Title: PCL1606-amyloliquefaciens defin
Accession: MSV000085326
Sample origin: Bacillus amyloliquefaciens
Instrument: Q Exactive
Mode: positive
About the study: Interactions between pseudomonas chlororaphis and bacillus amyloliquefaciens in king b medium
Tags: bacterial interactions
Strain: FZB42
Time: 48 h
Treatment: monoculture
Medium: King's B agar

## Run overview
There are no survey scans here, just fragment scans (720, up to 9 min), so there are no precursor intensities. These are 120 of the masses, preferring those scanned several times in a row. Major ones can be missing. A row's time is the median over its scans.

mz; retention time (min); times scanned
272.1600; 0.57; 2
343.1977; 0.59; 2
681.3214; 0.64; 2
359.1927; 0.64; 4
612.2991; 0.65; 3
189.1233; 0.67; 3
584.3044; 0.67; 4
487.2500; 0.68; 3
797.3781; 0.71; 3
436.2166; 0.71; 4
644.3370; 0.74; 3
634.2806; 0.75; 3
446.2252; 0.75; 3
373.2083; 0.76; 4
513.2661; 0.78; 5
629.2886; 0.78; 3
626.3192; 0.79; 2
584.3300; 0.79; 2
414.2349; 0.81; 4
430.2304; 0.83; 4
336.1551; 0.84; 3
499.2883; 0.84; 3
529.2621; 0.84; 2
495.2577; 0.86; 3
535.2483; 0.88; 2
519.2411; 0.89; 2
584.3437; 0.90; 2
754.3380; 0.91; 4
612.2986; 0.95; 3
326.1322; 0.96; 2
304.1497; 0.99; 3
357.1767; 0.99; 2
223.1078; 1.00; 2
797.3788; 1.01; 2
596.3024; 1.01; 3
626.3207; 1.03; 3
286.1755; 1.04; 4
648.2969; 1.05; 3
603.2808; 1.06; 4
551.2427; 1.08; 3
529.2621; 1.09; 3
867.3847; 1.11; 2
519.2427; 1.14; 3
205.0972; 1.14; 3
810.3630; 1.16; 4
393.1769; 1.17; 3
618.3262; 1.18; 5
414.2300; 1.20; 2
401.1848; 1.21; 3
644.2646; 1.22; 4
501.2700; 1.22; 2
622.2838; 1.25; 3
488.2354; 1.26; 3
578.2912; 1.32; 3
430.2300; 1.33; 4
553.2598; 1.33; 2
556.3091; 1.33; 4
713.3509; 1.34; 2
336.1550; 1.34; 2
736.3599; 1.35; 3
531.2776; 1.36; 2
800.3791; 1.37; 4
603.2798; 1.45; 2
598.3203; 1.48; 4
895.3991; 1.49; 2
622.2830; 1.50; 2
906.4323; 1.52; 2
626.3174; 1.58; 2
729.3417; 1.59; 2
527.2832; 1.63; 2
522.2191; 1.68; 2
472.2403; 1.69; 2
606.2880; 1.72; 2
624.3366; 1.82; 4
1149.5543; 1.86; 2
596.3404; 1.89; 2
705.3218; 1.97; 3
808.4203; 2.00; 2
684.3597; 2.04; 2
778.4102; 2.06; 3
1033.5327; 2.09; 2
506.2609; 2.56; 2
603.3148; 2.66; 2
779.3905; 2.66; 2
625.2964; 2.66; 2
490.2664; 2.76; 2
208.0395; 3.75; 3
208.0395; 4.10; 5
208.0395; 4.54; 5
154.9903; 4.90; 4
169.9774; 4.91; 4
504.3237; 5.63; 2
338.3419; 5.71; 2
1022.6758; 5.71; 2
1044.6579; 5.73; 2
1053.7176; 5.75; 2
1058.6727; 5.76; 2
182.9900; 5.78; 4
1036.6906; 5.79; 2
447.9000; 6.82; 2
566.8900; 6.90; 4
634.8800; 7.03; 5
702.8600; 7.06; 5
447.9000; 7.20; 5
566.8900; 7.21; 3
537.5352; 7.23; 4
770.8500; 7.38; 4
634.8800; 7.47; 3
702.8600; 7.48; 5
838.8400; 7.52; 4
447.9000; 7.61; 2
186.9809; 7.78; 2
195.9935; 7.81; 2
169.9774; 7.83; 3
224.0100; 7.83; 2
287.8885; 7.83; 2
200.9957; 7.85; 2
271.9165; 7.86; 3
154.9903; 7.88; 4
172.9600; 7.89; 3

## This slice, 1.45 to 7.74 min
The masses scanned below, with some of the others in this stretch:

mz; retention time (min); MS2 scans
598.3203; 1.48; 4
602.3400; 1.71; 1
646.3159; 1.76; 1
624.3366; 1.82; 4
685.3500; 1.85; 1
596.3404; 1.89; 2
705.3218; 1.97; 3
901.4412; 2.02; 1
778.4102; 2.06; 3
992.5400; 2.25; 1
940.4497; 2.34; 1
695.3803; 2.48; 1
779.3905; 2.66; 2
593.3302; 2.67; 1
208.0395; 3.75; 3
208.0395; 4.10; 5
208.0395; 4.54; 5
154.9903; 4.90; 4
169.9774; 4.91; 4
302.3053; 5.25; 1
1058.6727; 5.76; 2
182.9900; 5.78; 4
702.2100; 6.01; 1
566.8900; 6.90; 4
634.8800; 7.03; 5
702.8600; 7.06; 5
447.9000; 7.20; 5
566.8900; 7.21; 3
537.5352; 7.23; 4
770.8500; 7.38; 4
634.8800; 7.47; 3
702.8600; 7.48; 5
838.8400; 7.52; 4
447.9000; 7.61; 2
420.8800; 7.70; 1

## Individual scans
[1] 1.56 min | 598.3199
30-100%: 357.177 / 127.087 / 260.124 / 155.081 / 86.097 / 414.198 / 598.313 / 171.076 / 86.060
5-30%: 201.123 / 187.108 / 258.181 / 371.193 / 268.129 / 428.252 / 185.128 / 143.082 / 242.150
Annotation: Ion C26H44N7O9+, likely [M+H]+ of C26H43N7O9; structure open. Class: Polypeptides.
Annotated peaks:
- 86.060 C4H8NO+
- 86.097 C5H12N+
- 127.087 C6H11N2O+
- 143.082 C6H11N2O2+
- 155.081 C7H11N2O2+
- 171.076 C7H11N2O3+
- 185.128 C9H17N2O2+
- 187.108 C8H15N2O3+
- 201.123 C9H17N2O3+
- 242.150 C11H20N3O3+
- 258.181 C12H24N3O3+
- 260.124 C10H18N3O5+
- 268.129 C12H18N3O4+
- 357.177 C15H25N4O6+
- 371.193 C16H27N4O6+
- 414.198 C17H28N5O7+ (loss of C9H16N2O2)
- 428.252 C19H34N5O6+ (loss of C7H10N2O3)
- 598.313 C26H44N7O9+ precursor

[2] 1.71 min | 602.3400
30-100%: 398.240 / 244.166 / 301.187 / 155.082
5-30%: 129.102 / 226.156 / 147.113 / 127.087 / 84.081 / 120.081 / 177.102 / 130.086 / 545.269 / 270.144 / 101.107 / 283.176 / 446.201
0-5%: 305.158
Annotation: By mass alone: 155.082 C7H11N2O2+, 147.113 C6H15N2O2+, 130.086 C6H12NO2+, 127.087 C6H11N2O+, 120.081 C8H10N+, 101.107 C5H13N2+, 84.081 C5H10N+. No formula scored well. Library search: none.

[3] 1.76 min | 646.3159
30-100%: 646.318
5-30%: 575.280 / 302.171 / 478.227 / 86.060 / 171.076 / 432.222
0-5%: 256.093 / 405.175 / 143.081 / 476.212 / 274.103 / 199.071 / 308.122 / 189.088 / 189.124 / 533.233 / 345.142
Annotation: Ion formula probably C28H45N7NaO9+. This ion alone may not settle the call.
Annotated peaks:
- 86.060 C4H8NO+
- 143.081 C6H11N2O2+
- 171.076 C7H11N2O3+
- 189.124 C8H17N2O3+
- 646.318 C28H45N7NaO9+ precursor

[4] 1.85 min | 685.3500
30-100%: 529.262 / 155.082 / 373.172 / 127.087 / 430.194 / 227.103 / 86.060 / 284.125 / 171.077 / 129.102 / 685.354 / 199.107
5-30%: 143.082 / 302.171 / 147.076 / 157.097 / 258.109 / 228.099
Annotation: Ion formula probably C29H49N8O11+.
Annotated peaks:
- 86.060 C4H8NO+
- 127.087 C6H11N2O+
- 129.102 C6H13N2O+
- 143.082 C6H11N2O2+
- 147.076 C5H11N2O3+
- 155.082 C7H11N2O2+
- 157.097 C7H13N2O2+
- 171.077 C7H11N2O3+
- 199.107 C9H15N2O3+
- 227.103 C10H15N2O4+
- 228.099 C10H10N7+
- 430.194 C17H28N5O8+
- 529.262 C22H37N6O9+ (loss of C7H12N2O2)
- 685.354 C29H49N8O11+ precursor

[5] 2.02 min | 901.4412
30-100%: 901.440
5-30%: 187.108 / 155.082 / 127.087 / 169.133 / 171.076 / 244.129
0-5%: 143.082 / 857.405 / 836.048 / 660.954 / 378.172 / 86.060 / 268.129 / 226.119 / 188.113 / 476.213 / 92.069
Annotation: By mass alone: 171.076 C7H11N2O3+, 155.082 C7H11N2O2+, 143.082 C6H11N2O2+, 127.087 C6H11N2O+, 86.060 C4H8NO+. No formula scored well. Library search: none.

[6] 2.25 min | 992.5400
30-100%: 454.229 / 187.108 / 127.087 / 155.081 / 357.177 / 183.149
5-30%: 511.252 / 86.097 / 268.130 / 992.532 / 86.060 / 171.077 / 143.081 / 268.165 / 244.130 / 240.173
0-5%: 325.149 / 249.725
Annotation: By mass alone: 155.081 C7H11N2O2+, 143.081 C6H11N2O2+, 127.087 C6H11N2O+, 86.097 C5H12N+, 86.060 C4H8NO+. No formula scored well. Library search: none.

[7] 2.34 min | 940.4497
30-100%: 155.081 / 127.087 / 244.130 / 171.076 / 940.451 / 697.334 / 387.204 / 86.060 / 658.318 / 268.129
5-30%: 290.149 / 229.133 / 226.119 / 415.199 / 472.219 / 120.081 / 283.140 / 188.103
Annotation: By mass alone: 171.076 C7H11N2O3+, 127.087 C6H11N2O+, 120.081 C8H10N+, 86.060 C4H8NO+. No formula scored well. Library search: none.

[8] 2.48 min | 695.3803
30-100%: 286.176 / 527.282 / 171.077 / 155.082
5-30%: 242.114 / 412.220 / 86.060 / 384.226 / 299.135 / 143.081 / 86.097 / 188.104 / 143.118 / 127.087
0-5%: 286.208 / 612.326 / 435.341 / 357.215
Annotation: By mass alone: 171.077 C7H11N2O3+, 155.082 C7H11N2O2+, 143.118 C7H15N2O+, 143.081 C6H11N2O2+, 127.087 C6H11N2O+, 86.097 C5H12N+, 86.060 C4H8NO+. No formula scored well. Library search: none.

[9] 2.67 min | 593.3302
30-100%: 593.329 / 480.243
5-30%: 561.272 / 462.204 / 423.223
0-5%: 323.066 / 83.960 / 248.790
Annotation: Ion formula probably C26H46N6NaO8+. This ion alone may not settle the call.
Annotated peaks:
- 480.243 C20H35N5NaO7+ (loss of C6H11NO)
- 593.329 C26H46N6NaO8+ precursor

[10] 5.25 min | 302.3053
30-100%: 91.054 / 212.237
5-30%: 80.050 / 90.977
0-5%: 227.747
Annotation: By mass alone: 91.054 C7H7+, 80.050 C5H6N+. Ranked ion formulas (unconfirmed): C18H40NO2+ 0.73. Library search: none.

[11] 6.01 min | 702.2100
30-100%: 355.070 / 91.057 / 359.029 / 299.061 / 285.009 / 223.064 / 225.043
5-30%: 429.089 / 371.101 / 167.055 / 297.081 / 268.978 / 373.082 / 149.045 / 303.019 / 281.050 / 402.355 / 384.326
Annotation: Likely siloxane background ion.

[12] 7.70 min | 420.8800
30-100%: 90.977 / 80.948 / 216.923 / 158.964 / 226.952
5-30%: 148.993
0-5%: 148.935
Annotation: Likely inorganic or metal-containing ion.

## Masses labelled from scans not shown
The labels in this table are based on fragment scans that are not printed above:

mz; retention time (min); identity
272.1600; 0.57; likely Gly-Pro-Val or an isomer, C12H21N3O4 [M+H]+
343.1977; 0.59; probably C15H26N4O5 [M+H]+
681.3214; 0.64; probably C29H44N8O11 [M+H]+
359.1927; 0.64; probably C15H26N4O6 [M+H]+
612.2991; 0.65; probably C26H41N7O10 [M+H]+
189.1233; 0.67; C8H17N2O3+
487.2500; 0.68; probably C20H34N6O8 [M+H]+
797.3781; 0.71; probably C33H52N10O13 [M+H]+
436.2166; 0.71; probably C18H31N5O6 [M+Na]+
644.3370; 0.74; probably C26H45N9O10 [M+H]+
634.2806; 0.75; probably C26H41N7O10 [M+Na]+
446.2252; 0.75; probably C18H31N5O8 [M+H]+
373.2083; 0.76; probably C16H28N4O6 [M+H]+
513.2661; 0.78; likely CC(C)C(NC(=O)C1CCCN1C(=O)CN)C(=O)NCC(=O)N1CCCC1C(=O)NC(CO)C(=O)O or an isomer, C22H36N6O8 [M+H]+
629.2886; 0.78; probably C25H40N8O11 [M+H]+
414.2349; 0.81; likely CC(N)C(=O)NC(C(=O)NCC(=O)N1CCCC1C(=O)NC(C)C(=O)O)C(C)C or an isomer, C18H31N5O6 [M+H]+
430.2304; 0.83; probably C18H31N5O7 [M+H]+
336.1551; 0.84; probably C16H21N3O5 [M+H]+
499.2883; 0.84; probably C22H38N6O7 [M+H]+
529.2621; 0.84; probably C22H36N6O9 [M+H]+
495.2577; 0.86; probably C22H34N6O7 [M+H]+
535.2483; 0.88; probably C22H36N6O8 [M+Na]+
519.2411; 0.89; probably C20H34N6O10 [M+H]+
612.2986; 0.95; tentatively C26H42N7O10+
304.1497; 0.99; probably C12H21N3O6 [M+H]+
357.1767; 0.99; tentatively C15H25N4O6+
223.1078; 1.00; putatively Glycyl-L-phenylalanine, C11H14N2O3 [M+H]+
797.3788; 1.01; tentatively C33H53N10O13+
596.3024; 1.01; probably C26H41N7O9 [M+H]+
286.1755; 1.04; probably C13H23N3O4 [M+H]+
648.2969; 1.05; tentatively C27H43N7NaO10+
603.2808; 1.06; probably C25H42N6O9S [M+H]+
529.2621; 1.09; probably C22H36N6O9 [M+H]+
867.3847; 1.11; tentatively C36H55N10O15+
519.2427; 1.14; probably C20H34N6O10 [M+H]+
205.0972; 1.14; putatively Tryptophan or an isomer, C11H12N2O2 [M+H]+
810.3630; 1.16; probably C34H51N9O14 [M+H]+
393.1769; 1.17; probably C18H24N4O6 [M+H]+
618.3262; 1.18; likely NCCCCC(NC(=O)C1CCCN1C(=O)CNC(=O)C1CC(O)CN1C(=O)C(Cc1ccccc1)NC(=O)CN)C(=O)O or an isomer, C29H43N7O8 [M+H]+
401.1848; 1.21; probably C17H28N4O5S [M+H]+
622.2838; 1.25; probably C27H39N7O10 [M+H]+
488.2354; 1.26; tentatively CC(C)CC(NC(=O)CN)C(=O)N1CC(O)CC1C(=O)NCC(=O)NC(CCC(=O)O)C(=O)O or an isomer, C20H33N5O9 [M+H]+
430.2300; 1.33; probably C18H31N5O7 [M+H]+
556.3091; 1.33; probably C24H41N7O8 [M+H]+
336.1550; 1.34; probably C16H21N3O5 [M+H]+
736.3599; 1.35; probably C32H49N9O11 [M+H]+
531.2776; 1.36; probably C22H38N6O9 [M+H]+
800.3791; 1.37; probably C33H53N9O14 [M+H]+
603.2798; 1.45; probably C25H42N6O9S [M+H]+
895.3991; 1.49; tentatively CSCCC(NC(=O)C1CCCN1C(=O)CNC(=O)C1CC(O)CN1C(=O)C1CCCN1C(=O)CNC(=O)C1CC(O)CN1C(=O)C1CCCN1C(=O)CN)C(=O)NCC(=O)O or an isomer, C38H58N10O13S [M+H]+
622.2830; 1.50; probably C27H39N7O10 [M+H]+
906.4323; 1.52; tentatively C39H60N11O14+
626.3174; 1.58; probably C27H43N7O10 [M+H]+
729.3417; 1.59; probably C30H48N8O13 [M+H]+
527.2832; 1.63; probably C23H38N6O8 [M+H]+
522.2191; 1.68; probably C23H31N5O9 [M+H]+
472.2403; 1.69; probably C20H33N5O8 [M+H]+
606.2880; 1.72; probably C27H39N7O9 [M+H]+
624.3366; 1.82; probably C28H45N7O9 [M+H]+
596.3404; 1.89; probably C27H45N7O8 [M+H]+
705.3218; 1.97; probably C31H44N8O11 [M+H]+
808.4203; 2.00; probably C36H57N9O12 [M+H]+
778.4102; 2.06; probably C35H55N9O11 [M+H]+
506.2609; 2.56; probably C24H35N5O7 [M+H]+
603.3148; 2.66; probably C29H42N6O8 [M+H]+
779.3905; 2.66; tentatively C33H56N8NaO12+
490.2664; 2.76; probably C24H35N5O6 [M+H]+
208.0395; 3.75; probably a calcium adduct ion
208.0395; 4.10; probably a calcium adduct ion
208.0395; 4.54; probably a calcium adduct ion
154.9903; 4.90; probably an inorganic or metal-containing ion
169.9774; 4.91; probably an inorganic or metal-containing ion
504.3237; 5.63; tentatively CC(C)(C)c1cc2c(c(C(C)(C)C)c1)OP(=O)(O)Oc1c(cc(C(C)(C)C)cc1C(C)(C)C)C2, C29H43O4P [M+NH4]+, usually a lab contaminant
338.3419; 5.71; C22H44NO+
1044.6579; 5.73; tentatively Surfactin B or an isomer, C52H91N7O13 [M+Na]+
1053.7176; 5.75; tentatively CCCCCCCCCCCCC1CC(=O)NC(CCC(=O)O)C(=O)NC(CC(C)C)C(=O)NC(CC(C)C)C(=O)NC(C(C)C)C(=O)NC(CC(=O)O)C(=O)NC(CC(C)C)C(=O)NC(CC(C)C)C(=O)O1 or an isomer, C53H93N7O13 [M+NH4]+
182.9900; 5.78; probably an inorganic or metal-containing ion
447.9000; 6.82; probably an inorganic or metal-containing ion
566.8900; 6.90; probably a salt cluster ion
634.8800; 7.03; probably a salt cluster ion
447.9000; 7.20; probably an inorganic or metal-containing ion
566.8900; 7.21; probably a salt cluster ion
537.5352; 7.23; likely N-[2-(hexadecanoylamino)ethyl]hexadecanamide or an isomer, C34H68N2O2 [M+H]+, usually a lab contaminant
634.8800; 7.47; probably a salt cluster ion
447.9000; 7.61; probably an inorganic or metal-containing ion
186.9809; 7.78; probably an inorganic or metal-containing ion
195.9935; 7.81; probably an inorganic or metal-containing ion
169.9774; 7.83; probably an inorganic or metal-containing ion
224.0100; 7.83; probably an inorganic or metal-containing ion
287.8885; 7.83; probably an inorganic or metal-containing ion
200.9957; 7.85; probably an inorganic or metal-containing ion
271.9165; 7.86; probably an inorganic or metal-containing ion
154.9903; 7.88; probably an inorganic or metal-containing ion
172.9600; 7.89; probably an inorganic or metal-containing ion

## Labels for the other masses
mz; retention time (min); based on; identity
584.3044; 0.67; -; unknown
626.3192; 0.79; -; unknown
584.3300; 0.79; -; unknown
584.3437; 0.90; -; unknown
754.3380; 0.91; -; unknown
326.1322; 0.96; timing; probably [M+Na]+ of the molecule that gives 304.1497 (C12H21N3O6)
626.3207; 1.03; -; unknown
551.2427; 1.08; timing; probably [M+Na]+ of the molecule that gives 529.2621 (C22H36N6O9)
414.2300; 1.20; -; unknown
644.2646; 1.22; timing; probably [M+Na]+ of the molecule that gives 622.2838 (C27H39N7O10)
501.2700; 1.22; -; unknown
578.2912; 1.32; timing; probably [M+Na]+ of the molecule that gives 556.3091 (C24H41N7O8)
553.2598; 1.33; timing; probably [M+Na]+ of the molecule that gives 531.2776 (C22H38N6O9)
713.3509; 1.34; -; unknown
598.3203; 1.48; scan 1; probably C26H43N7O9 [M+H]+
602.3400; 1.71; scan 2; unknown
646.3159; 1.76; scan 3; tentatively C28H45N7NaO9+
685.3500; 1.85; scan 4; tentatively C29H49N8O11+
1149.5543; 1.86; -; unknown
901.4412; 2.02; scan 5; unknown
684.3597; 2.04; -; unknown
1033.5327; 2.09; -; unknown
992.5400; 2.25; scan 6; unknown
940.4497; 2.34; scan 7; unknown
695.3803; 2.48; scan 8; unknown
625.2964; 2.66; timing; probably [M+Na]+ of the molecule that gives 603.3148 (C29H42N6O8)
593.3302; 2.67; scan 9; tentatively C26H46N6NaO8+
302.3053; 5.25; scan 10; unknown
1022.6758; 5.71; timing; probably [M+H]+ of the molecule that gives 1044.6579 (tentatively Surfactin B or an isomer)
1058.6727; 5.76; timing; probably [M+Na]+ of the molecule that gives 1053.7176 (C53H93N7O13)
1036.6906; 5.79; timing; probably [M+H]+ of the molecule that gives 1053.7176 (C53H93N7O13)
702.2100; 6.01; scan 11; probably a siloxane background ion
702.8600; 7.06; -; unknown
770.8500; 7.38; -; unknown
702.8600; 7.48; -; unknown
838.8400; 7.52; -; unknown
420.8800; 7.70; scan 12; probably an inorganic or metal-containing ion

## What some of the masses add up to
- At 0.99 min, 2 masses probably come from one molecule, C12H21N3O6: 304.1497 [M+H]+ and 326.1322 [M+Na]+.
- At 1.09 min, 2 masses probably come from one molecule, C22H36N6O9: 529.2621 [M+H]+ and 551.2427 [M+Na]+.
- At 1.25 min, 2 masses probably come from one molecule, C27H39N7O10: 622.2838 [M+H]+ and 644.2646 [M+Na]+.
- At 1.33 min, 2 masses probably come from one molecule, C24H41N7O8: 556.3091 [M+H]+ and 578.2912 [M+Na]+.
- At 1.36 min, 2 masses probably come from one molecule, C22H38N6O9: 531.2776 [M+H]+ and 553.2598 [M+Na]+.
- At 2.66 min, 2 masses probably come from one molecule, C29H42N6O8: 603.3148 [M+H]+ and 625.2964 [M+Na]+.
- At 5.73 min, 2 masses probably come from one molecule, tentatively Surfactin B or an isomer (C52H91N7O13): 1044.6579 [M+Na]+ and 1022.6758 [M+H]+.
- At 5.75 min, 3 masses probably come from one molecule, tentatively CCCCCCCCCCCCC1CC(=O)NC(CCC(=O)O)C(=O)NC(CC(C)C)C(=O)NC(CC(C)C)C(=O)NC(C(C)C)C(=O)NC(CC(=O)O)C(=O)NC(CC(C)C)C(=O)NC(CC(C)C)C(=O)O1 or an isomer (C53H93N7O13): 1053.7176 [M+NH4]+, 1036.6906 [M+H]+ and 1058.6727 [M+Na]+.